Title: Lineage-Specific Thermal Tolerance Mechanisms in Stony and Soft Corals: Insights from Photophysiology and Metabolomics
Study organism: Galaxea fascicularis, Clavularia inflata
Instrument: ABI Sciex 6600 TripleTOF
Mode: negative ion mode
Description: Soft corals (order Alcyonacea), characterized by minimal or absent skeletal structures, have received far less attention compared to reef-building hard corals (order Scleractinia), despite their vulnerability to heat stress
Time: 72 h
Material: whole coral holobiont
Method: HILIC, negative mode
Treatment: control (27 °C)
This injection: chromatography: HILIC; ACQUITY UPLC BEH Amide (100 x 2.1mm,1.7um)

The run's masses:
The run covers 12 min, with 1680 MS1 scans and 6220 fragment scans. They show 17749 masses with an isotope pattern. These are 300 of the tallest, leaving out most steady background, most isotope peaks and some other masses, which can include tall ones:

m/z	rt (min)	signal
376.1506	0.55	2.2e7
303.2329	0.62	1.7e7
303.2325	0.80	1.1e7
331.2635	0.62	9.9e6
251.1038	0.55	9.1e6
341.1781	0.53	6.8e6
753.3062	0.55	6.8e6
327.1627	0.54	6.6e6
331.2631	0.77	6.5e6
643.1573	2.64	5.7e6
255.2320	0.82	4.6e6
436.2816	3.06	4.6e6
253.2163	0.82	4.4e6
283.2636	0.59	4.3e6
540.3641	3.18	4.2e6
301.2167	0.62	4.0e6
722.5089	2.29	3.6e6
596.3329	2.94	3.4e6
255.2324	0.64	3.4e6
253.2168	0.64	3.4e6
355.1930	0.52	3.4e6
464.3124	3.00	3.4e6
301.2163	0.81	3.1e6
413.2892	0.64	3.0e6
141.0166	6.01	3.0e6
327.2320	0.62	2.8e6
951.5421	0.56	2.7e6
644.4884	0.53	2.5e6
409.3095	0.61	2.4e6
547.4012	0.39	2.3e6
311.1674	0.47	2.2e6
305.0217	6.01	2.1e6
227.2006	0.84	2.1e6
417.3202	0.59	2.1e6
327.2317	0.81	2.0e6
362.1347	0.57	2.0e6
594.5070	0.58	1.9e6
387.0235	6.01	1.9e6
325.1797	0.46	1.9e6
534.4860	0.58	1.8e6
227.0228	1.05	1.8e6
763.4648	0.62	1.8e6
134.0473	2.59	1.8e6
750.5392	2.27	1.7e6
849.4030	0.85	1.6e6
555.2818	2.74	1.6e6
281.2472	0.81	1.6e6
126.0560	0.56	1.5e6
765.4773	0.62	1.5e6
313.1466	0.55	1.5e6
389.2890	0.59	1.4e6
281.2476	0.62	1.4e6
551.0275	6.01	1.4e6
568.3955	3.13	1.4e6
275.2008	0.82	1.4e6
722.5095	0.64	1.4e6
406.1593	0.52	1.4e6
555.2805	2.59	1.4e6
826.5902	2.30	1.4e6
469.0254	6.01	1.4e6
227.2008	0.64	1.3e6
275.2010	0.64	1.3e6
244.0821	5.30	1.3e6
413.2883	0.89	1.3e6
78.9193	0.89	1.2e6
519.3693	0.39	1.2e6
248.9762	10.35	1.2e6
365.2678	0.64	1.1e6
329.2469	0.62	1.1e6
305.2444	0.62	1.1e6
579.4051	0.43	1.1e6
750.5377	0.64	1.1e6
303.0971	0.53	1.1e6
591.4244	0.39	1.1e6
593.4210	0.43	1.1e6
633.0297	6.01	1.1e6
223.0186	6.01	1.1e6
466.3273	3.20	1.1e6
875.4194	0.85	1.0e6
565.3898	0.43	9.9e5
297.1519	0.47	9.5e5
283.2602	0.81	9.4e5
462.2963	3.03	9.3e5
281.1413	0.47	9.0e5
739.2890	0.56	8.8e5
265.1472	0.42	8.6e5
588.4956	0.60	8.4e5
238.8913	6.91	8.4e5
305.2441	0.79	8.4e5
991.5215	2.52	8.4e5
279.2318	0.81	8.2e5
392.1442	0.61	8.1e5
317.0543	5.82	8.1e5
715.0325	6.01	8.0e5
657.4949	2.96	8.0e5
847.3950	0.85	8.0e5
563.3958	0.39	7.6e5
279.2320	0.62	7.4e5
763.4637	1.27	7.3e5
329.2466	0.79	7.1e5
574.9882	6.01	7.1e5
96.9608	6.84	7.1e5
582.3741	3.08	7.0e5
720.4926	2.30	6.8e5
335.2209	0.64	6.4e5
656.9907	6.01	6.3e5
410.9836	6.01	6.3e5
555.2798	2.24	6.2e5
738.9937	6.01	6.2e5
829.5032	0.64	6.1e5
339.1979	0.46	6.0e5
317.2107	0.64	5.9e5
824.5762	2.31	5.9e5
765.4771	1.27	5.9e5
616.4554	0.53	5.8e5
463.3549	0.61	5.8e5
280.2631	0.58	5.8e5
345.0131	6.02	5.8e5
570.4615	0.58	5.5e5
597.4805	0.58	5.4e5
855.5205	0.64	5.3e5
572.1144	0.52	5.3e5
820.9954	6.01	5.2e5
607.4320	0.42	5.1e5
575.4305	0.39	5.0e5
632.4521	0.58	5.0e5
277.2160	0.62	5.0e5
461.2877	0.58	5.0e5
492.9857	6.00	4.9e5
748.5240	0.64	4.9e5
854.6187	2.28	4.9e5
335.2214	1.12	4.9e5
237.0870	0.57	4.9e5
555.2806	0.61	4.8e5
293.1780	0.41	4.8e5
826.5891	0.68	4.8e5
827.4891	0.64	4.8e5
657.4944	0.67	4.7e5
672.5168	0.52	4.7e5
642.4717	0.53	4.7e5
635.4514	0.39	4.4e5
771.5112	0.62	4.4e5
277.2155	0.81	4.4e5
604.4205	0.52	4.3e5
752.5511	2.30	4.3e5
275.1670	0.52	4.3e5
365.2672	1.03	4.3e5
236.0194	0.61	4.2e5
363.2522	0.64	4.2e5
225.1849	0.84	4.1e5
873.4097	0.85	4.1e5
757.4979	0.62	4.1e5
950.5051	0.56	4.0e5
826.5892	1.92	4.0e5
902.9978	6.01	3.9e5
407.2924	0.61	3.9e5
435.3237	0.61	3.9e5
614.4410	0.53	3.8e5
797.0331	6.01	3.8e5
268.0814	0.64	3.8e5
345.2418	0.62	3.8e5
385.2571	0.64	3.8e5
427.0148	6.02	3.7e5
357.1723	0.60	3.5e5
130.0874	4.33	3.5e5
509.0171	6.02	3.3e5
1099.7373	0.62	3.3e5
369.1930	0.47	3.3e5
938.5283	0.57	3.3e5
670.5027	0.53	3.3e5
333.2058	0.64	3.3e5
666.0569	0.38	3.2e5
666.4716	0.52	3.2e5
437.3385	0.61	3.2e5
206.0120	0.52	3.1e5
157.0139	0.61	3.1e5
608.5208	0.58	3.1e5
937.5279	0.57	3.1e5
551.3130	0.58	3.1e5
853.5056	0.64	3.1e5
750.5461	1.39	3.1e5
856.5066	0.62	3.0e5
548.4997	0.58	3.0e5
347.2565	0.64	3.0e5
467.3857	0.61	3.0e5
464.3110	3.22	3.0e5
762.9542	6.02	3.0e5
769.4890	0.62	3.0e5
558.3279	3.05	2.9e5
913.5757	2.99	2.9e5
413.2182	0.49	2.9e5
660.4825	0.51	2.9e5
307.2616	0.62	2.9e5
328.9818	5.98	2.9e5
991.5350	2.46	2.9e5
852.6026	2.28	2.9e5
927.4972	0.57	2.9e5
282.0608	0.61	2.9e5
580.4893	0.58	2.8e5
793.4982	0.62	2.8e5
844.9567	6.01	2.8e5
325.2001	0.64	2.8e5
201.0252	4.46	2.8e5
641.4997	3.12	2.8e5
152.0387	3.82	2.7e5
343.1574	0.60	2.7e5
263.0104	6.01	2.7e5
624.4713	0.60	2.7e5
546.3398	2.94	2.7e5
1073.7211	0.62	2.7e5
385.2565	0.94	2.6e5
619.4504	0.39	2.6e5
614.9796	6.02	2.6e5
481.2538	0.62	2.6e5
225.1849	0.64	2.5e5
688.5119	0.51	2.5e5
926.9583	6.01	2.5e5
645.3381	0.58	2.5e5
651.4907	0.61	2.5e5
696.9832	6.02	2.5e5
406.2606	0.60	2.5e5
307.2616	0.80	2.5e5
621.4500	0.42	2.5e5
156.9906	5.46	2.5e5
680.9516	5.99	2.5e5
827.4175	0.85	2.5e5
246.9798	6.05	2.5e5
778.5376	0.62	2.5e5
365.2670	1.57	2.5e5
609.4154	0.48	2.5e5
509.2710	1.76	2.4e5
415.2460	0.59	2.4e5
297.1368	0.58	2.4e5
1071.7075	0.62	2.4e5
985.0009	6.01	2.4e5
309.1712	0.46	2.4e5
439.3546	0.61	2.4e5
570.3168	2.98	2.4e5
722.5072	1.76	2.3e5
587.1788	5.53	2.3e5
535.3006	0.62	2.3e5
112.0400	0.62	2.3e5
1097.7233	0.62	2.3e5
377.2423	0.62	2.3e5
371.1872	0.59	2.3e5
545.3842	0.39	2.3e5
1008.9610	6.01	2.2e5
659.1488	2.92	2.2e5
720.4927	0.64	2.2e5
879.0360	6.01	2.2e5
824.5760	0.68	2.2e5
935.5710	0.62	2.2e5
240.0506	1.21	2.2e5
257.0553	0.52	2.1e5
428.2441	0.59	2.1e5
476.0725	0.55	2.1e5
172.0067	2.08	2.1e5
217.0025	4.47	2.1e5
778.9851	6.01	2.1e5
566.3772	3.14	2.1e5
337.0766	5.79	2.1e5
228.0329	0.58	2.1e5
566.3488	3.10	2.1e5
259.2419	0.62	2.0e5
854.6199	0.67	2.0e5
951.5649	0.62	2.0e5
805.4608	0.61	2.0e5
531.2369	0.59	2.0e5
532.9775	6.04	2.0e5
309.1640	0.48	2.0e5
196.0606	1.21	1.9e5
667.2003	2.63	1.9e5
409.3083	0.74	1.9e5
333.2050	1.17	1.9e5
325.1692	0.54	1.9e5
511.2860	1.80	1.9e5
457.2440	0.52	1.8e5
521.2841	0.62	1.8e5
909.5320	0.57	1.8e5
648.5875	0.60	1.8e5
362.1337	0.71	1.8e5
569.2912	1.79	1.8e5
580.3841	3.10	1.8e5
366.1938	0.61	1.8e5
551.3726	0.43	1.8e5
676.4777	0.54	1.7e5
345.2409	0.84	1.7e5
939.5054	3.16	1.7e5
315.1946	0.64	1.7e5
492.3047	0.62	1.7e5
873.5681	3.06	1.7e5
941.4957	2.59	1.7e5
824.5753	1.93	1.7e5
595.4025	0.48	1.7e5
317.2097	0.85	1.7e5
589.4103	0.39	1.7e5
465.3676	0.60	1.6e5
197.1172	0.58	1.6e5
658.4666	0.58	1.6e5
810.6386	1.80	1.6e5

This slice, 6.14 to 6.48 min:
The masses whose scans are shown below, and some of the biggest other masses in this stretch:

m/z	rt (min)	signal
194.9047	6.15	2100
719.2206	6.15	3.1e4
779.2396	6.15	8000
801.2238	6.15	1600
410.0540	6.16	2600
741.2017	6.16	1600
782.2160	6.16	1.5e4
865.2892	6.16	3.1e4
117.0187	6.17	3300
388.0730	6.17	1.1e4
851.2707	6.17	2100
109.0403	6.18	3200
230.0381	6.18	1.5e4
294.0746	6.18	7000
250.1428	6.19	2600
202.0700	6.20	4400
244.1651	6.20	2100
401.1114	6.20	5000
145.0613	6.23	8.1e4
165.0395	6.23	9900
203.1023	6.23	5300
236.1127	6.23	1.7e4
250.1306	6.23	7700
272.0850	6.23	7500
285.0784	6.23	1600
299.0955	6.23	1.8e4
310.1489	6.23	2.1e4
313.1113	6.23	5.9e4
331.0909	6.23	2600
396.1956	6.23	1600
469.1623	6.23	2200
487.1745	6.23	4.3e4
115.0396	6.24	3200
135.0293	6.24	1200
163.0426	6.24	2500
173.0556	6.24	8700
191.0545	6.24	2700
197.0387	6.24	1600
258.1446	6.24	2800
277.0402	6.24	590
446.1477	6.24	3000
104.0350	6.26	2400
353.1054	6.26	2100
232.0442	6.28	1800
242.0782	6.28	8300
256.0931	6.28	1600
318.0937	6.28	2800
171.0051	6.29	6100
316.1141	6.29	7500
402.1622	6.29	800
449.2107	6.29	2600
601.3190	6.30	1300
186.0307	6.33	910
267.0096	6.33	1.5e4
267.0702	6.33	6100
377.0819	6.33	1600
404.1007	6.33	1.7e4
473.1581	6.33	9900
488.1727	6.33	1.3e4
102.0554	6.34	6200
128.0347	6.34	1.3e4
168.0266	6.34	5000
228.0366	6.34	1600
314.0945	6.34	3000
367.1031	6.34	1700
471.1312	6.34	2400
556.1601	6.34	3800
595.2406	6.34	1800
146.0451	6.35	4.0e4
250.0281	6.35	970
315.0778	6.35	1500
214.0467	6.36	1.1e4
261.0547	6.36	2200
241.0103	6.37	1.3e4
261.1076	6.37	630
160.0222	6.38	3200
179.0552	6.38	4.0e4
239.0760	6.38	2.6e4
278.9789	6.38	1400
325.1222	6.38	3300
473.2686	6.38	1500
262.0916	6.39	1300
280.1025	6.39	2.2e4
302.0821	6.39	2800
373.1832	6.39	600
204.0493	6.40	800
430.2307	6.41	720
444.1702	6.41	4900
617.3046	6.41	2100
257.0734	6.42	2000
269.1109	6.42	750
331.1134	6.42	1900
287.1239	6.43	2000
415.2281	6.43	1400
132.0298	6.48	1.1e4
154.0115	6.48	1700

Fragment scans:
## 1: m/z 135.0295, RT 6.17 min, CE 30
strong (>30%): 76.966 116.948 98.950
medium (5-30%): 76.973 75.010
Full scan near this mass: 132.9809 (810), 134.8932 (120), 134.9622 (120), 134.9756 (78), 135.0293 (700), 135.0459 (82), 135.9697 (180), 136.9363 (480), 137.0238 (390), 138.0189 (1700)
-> Tentative composition C4H7O5-. Another ion of the same compound would help confirm this. Some main peaks are unassigned, so the spectrum may be mixed.

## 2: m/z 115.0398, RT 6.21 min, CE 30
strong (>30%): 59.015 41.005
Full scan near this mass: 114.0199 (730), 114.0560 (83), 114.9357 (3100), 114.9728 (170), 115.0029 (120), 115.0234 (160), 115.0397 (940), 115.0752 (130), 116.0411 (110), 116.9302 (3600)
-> Tentative composition C5H7O3-. Another ion of the same compound would help confirm this. Estimated probability 0.83. The spectrum may be mixed.

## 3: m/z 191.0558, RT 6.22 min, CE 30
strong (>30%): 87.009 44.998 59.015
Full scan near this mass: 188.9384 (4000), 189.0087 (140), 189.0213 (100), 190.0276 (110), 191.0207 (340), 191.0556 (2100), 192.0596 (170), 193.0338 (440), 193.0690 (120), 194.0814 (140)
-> Peaks explained: 87.009 C3H3O3-, 59.015 C2H3O2-, 44.998 CHO2-. Ion C7H11O6-, likely [M-H]- of C7H12O6; structure open. Estimated probability 0.89.

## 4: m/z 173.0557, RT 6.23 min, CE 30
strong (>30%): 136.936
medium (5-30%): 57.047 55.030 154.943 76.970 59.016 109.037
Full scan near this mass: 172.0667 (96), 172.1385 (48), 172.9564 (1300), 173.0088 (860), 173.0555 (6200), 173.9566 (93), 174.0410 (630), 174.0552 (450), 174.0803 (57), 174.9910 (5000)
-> Tentative composition C6H9N2O4-. Another ion of the same compound would help confirm this. Some main peaks are unassigned, so the spectrum may be mixed.

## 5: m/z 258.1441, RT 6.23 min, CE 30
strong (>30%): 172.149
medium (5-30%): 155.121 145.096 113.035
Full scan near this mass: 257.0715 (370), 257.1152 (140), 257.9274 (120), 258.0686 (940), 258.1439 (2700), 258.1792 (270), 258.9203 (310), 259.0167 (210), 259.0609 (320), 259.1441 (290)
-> Tentative composition C11H20N3O4-. This scan alone may not settle the call. Estimated probability 0.70.
Chance of each structure for C11H21N3O4 [M-H]-: CC(=O)NC(C)C(=O)NC(CCCCN)C(=O)O (in silico): 0.08 | Hydroxyprolyl-Lysine, NCCCCC(NC(=O)C1CC(O)CN1)C(=O)O: 0.03 | other: 0.89

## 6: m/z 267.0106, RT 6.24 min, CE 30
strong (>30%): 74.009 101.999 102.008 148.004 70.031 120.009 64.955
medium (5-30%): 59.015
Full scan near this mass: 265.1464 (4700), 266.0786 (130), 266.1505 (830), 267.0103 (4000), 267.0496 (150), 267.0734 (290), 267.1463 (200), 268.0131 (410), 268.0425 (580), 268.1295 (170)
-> Ion C7H11N2O5S2-, likely [M-H]- of C7H12N2O5S2; structure open. Estimated probability 0.97. Class: Carboxylic acids and derivatives.
Chance of each structure for C7H12N2O5S2 [M-H]-: NC(CSSCC(NC=O)C(=O)O)C(=O)O (in silico): 0.17 | NC(CSSCC(N)(C=O)C(=O)O)C(=O)O: 0.05 | NC(CSSC(C=O)C(N)C(=O)O)C(=O)O: 0.04 | other: 0.74

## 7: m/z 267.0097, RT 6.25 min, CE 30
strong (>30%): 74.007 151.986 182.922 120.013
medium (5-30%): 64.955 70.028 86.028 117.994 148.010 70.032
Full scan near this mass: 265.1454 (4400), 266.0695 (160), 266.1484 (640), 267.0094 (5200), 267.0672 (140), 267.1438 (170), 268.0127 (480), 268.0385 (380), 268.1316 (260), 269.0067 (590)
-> The ion is C7H11N2O5S2-. This scan alone may not settle the call.

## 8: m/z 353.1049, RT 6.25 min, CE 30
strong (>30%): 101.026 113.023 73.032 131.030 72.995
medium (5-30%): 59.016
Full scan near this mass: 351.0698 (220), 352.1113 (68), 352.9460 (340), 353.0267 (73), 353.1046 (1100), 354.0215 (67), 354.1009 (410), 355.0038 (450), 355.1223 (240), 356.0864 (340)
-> Ranked ion formulas (unconfirmed): C17H19ClFN2O3- 0.18.

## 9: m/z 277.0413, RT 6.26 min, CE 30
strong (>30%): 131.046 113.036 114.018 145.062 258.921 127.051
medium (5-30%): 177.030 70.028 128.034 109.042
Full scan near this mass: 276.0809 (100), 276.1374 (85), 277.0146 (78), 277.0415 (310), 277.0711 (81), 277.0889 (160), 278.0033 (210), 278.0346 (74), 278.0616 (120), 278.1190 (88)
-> Fragments with one fitting formula: 114.018 C4H4NO3-, 70.028 C3H4NO-. The spectrum may be mixed.

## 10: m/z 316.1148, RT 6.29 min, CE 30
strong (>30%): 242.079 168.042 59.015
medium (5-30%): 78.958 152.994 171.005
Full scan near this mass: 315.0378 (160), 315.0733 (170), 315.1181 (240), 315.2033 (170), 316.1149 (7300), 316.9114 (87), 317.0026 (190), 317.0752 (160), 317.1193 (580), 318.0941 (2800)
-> Fragments: 242.079 C7H17NO6P-, 171.005 C3H8O6P-, 168.042 C4H11NO4P-, 152.994 C3H6O5P-, 78.958 O3P-, 59.015 C2H3O2-. Best structure, with high confidence: Glycero-3-phosphocholine, C[N+](C)(C)CCOP(=O)([O-])OCC(O)CO (C8H20NO6P, [M+CH3COO]-). Estimated probability 0.99.
Chance of each structure for C8H20NO6P [M+CH3COO]-: Glycero-3-phosphocholine, C[N+](C)(C)CCOP(=O)([O-])OCC(O)CO: 0.99 | other: 0.01

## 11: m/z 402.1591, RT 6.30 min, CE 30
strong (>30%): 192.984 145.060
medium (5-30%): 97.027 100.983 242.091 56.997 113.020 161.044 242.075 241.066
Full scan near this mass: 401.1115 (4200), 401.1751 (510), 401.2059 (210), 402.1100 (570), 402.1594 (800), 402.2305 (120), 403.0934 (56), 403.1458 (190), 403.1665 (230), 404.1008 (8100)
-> Fragments with one fitting formula: 56.997 C2HO2-.

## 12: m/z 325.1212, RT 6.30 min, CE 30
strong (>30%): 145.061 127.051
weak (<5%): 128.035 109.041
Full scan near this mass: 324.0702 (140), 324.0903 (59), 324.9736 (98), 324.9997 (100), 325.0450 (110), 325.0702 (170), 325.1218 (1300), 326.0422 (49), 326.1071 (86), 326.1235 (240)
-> Ranked ion formulas (unconfirmed): C15H21N2O4S- 0.28. Mass differences fit C6H12O6 to 145.061.

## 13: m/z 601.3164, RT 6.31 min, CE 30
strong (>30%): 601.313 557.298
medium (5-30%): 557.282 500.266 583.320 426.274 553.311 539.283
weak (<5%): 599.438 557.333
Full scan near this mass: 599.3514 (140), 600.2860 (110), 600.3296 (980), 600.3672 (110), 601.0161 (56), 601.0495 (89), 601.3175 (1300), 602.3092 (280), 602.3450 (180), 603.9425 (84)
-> Mass differences fit CO2 to 557.333, CH4S to 553.311.

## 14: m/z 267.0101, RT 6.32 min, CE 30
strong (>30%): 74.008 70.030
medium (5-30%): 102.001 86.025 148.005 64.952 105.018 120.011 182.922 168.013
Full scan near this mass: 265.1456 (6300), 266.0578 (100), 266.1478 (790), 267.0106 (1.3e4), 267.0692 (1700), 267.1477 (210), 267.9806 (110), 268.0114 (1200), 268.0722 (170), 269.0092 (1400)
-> Assigned product ions: 105.018 C3H5O4-, 102.001 C3H4NOS-, 86.025 C3H4NO2-, 74.008 C2H4NS-, 70.030 C3H4NO-, 64.952 HS2-. Ion C7H11N2O5S2-, likely [M-H]- of C7H12N2O5S2; structure open. Estimated probability 0.97. Class: Carboxylic acids and derivatives.
Chance of each structure for C7H12N2O5S2 [M-H]-: NC(CSSCC(NC=O)C(=O)O)C(=O)O (in silico): 0.09 | NC(CSSCC(N)(C=O)C(=O)O)C(=O)O: 0.04 | other: 0.87

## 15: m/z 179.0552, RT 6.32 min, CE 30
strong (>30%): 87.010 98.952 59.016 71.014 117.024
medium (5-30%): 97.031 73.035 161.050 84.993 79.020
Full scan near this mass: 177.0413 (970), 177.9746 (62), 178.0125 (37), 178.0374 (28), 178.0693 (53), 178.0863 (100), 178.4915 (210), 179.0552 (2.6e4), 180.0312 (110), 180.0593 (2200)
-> Assigned product ions: 97.031 C5H5O2-, 87.010 C3H3O3-, 71.014 C3H3O2-, 59.016 C2H3O2-. Ion C6H11O6-, likely [M-H]- of C6H12O6; structure open. Estimated probability 0.95.

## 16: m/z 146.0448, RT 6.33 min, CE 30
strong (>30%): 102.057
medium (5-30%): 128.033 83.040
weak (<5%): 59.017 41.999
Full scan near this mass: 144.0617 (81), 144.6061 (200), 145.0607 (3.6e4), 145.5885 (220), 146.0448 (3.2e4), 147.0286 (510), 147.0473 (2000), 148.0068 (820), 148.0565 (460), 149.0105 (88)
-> The ion is C5H8NO4-. Estimated probability 0.98. Class: Carboxylic acids and derivatives. This scan alone may not settle the call.

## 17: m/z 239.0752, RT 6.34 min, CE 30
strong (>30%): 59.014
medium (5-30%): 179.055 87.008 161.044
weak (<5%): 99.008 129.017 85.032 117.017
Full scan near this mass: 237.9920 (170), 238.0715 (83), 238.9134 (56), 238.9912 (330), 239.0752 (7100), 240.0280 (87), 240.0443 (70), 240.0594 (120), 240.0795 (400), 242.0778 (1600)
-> Elutes with scan 15, and the two masses fit one molecule, C6H12O6, as [M-H]- there and [M+CH3COO]- here. [M+CH3COO]- of C6H12O6; probably myo-Inositol, OC1C(O)C(O)C(O)C(O)C1O or a near isomer. Estimated probability 0.71. Class: Organooxygen compounds.

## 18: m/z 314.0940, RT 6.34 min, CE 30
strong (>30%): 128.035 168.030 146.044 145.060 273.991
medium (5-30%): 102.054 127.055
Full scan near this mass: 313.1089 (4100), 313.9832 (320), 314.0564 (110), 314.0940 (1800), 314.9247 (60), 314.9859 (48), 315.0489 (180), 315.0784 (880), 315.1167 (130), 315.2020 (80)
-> Ranked ion formulas (unconfirmed): C12H16N3O7- 0.09. Fragments with one fitting formula: 145.060 C5H9N2O3-, 102.054 C4H8NO2-.

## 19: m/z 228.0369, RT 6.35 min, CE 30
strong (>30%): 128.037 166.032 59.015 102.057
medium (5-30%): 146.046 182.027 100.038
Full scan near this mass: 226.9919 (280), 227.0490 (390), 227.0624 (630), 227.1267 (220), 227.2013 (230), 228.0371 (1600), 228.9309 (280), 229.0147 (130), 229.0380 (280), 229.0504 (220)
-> Fragments with one fitting formula: 102.057 C4H8NO2-, 59.015 C2H3O2-.

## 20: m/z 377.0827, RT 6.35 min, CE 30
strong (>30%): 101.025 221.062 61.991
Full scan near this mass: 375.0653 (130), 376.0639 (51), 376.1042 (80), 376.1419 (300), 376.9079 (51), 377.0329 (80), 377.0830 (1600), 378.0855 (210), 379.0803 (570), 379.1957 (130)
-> Tentative composition C12H22ClO11-. Estimated probability 0.64.

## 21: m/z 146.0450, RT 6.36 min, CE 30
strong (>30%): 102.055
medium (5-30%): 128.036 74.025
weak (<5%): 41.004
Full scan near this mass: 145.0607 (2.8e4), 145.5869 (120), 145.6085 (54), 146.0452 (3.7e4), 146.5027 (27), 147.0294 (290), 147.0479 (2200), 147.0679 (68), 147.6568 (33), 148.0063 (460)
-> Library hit: glutamic acid; C5H9NO4; [M-H]-; NC(CCC(=O)O)C(=O)O. Class: Organic acids and derivatives / Carboxylic acids and derivatives.

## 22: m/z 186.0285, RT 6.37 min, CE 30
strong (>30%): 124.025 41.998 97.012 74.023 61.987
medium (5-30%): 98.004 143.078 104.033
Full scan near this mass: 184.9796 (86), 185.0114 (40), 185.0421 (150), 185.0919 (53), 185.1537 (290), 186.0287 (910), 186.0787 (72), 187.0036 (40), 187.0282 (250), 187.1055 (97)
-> Fragments with one fitting formula: 104.033 C3H6NO3-, 74.023 C2H4NO2-. Often a marker: 74.023 (glycinate); isomers are possible.

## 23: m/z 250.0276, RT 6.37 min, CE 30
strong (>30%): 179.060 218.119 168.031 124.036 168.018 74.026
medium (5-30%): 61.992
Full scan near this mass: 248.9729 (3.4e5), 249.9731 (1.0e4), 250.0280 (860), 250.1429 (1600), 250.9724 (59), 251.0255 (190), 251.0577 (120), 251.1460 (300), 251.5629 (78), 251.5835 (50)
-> Likely salt cluster ion: C7H10NO6Na2-. This scan alone may not settle the call. Estimated probability 0.95. The spectrum may be mixed.

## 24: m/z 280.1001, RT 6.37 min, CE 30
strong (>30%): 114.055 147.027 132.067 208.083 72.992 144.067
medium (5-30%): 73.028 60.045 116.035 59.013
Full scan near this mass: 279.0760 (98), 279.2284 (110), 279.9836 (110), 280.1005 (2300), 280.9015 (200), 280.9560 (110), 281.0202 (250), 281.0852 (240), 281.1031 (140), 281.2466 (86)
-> The ion is C10H18NO8-. Estimated probability 0.97.

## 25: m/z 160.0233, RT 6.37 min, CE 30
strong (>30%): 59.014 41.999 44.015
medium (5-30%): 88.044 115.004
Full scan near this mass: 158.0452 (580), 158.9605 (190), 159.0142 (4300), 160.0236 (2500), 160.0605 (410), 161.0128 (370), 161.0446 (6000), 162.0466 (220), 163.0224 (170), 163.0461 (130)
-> Fragments: 115.004 C4H3O4-, 59.014 C2H3O2-, 44.015 CH2NO-, 41.999 CNO-. The ion is C5H6NO5-. Estimated probability 0.95.

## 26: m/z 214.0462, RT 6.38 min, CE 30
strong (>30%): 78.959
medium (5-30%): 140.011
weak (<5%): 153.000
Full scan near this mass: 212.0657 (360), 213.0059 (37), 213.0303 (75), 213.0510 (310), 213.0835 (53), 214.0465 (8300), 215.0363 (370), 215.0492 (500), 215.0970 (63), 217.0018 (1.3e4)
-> Assigned product ions: 140.011 C2H7NO4P-, 78.959 O3P-. The ion is C5H13NO6P-. Estimated probability 1.00. Class: Glycerophospholipids.

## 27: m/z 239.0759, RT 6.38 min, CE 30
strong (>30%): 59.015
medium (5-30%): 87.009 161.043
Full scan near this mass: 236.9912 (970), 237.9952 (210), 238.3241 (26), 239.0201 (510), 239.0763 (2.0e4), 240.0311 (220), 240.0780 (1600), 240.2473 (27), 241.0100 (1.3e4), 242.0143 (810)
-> Comes out with scan 15, and together they fit one molecule, C6H12O6, as [M-H]- there and [M+CH3COO]- here. The ion is then C8H15O8-.

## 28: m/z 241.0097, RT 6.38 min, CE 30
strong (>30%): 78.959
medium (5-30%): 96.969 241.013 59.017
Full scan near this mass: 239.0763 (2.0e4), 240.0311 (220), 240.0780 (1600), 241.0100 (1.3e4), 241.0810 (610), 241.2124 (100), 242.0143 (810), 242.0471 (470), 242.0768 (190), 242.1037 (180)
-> Ion C6H10O8P-, likely [M-H]- of C6H11O8P; structure open. Estimated probability 0.85.

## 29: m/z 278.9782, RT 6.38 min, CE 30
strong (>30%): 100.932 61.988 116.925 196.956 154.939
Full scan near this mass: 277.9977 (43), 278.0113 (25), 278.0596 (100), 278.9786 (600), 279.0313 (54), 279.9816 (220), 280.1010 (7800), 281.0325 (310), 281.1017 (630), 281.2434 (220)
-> Reads as inorganic or metal-containing ion. Estimated probability 0.80.

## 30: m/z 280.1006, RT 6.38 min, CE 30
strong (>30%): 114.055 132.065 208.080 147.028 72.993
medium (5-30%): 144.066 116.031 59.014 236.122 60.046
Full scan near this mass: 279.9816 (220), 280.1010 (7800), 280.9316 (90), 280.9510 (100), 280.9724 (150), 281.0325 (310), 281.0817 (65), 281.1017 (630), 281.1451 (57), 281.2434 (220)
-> Assigned ions: 208.080 C7H14NO6-, 132.065 C5H10NO3-, 114.055 C5H8NO2-. The ion is C10H18NO8-. Estimated probability 0.97.

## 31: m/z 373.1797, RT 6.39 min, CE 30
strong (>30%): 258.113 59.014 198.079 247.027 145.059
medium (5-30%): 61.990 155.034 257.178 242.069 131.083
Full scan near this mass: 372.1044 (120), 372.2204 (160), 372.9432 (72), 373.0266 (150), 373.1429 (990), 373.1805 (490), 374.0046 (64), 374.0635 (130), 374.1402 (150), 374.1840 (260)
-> Fragments with one fitting formula: 59.014 C2H3O2-. The spectrum may be mixed.

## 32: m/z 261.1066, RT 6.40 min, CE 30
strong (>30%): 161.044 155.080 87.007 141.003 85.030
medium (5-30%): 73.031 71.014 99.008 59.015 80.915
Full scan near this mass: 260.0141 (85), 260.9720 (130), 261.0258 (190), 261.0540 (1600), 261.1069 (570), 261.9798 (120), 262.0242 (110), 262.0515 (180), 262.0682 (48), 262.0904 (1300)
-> Fragments with one fitting formula: 87.007 C3H3O3-, 73.031 C3H5O2-, 71.014 C3H3O2-, 59.015 C2H3O2-. The spectrum may be mixed.

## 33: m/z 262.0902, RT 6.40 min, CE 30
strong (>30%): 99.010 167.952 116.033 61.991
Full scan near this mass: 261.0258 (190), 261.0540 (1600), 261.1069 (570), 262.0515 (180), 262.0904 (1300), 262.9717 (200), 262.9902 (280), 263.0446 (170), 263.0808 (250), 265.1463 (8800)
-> Tentative composition C10H16NO7-. Another ion of the same compound would help confirm this. Estimated probability 0.66.

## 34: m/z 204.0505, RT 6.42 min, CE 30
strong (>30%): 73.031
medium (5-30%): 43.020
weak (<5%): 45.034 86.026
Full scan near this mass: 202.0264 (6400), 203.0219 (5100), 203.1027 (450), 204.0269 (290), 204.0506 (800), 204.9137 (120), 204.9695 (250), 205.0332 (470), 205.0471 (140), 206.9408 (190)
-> Tentative composition C7H10NO6-. Estimated probability 0.83. Class: Carboxylic acids and derivatives.

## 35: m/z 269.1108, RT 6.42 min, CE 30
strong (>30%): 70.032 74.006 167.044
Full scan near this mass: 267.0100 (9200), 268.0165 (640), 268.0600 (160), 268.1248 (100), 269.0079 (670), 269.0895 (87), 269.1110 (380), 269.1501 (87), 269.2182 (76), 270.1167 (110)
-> The ion is C12H17N2O5-. This scan alone may not settle the call. Some main peaks are unassigned, so the spectrum may be mixed. The spectrum may be mixed.

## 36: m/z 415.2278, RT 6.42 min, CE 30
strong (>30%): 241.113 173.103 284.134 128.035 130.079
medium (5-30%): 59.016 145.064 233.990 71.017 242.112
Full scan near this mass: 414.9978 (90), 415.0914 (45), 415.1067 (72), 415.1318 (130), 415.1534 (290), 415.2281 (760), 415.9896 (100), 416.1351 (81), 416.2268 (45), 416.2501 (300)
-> The ion is C17H31N6O6-. Estimated probability 0.98. Class: Polypeptides. This scan alone may not settle the call.

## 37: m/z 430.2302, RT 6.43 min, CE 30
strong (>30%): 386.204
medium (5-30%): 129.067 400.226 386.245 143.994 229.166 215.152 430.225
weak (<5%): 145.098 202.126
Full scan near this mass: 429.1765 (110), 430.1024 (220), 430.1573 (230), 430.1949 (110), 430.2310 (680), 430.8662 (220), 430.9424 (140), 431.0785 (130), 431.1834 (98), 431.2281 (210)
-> Ranked ion formulas (unconfirmed): C23H32N3O5- 0.09. The spectrum may be mixed.

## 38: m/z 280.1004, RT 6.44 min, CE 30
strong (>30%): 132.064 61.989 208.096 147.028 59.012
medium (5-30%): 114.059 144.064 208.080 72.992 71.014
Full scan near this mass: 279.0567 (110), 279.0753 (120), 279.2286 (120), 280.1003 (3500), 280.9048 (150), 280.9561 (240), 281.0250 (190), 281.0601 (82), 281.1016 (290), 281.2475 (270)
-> The ion is C10H18NO8-. Estimated probability 0.97.

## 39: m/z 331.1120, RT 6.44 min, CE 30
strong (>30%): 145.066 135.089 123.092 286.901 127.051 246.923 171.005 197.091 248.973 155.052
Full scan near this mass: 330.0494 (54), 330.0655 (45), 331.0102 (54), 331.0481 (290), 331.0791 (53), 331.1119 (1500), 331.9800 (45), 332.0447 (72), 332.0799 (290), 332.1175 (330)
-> Ranked ion formulas (unconfirmed): C17H19N2O3S- 0.12.

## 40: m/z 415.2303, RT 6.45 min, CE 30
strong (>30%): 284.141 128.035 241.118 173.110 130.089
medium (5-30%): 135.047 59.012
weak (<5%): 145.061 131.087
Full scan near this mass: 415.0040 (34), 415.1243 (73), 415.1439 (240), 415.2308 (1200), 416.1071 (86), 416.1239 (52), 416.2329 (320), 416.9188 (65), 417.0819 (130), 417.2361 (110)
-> [M-H]- of C17H32N6O6; a weak lead is Arg-Glu-Leu, CC(C)CC(NC(=O)C(CCC(=O)O)NC(=O)C(N)CCCN=C(N)N)C(=O)O or something close to it. Estimated probability 0.50. Class: Polypeptides.

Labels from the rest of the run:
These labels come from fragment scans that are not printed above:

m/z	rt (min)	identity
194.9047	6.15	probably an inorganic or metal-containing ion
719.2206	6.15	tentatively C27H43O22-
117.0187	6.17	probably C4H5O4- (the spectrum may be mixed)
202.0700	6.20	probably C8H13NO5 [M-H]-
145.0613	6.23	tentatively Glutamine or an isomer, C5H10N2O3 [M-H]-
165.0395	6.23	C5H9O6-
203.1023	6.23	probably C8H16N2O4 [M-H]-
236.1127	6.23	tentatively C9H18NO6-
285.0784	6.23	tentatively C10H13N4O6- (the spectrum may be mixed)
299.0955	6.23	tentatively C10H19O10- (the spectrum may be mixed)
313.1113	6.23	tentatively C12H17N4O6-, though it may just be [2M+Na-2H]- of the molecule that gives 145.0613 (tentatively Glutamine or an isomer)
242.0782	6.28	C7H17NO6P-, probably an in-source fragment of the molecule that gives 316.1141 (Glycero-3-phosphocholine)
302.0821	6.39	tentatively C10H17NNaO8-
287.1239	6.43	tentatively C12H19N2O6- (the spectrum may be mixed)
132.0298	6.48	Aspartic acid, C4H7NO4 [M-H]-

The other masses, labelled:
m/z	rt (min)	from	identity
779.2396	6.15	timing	probably [M+CH3COO]- of the molecule that gives 719.2206 (tentatively C27H44O22)
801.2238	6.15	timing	probably [M-H+CH3COONa]- of the molecule that gives 719.2206 (tentatively C27H44O22)
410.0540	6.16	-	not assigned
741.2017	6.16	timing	probably [M+Na-2H]- of the molecule that gives 719.2206 (tentatively C27H44O22)
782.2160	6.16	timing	probably [M+NO3]- of the molecule that gives 719.2206 (tentatively C27H44O22)
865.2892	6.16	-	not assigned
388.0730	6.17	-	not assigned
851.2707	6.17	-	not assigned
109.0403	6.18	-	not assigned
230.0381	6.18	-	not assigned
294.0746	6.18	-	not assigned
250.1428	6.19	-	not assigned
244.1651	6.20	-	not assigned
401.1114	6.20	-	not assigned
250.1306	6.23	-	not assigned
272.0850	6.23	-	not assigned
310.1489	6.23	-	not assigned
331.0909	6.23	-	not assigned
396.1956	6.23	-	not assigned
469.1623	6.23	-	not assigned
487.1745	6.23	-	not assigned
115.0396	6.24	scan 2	tentatively C5H7O3- (the spectrum may be mixed)
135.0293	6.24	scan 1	tentatively C4H7O5- (the spectrum may be mixed)
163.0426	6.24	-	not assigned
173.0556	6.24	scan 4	tentatively C6H9N2O4- (the spectrum may be mixed)
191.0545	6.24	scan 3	probably C7H12O6 [M-H]-
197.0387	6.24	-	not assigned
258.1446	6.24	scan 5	tentatively C11H20N3O4-
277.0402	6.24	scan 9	not assigned
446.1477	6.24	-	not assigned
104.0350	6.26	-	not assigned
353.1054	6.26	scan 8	not assigned
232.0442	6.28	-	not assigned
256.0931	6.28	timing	probably [M-H]- of the molecule that gives 316.1141 (Glycero-3-phosphocholine)
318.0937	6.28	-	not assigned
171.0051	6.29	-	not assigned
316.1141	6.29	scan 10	Glycero-3-phosphocholine, C8H20NO6P [M+CH3COO]-
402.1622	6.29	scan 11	not assigned
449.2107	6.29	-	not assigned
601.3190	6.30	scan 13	not assigned
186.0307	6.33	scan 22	not assigned
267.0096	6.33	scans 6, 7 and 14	probably C7H12N2O5S2 [M-H]-
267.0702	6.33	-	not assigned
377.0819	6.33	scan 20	tentatively C12H22ClO11-
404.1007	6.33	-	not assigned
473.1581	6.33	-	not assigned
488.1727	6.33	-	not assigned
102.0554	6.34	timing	probably an in-source fragment of the molecule that gives 146.0451 (putatively glutamic acid)
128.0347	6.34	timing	probably [M-H-H2O]- of the molecule that gives 146.0451 (putatively glutamic acid)
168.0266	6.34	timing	probably [M+Na-2H]- of the molecule that gives 146.0451 (putatively glutamic acid)
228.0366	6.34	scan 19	not assigned
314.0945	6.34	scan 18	not assigned
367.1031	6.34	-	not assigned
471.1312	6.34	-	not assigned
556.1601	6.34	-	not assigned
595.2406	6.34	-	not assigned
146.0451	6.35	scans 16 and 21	putatively glutamic acid, C5H9NO4 [M-H]-
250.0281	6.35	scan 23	probably a salt cluster ion
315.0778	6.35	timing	probably [2M+Na-2H]- of the molecule that gives 146.0451 (putatively glutamic acid)
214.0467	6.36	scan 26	C5H13NO6P-
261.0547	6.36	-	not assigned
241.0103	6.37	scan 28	probably C6H11O8P [M-H]-
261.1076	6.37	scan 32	not assigned
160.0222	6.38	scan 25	C5H6NO5-
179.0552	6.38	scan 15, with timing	probably [M-H]- of the molecule that gives 239.0760 (likely myo-Inositol or an isomer)
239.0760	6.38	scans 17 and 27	likely myo-Inositol or an isomer, C6H12O6 [M+CH3COO]-
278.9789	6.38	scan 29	probably an inorganic or metal-containing ion
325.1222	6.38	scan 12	not assigned
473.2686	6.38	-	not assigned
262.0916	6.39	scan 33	tentatively C10H16NO7-
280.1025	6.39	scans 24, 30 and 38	C10H18NO8-
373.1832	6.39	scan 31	not assigned
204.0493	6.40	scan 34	tentatively C7H10NO6-
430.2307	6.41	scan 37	not assigned
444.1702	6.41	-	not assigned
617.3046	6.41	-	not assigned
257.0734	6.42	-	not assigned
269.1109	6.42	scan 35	probably C12H17N2O5- (the spectrum may be mixed)
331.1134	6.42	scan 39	not assigned
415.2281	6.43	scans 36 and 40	tentatively Arg-Glu-Leu or an isomer, C17H32N6O6 [M-H]-
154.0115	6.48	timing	probably [M+Na-2H]- of the molecule that gives 132.0298 (Aspartic acid)

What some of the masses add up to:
- At 6.15 min, 5 masses probably come from one molecule, C27H44O22: 719.2206 [M-H]-, 779.2396 [M+CH3COO]-, 782.2160 [M+NO3]-, 741.2017 [M+Na-2H]- and 801.2238 [M-H+CH3COONa]-.
- At 6.29 min, 3 masses probably come from one molecule, Glycero-3-phosphocholine (C8H20NO6P): 316.1141 [M+CH3COO]-, 256.0931 [M-H]- and 242.0782 fragment.
- At 6.35 min, 5 masses probably come from one molecule, putatively glutamic acid (C5H9NO4): 146.0451 [M-H]-, 168.0266 [M+Na-2H]-, 128.0347 [M-H-H2O]-, 315.0778 [2M+Na-2H]- and 102.0554 fragment.
- At 6.38 min, 2 masses probably come from one molecule, likely myo-Inositol or an isomer (C6H12O6): 239.0760 [M+CH3COO]- and 179.0552 [M-H]-.
- At 6.48 min, 2 masses probably come from one molecule, Aspartic acid (C4H7NO4): 132.0298 [M-H]- and 154.0115 [M+Na-2H]-.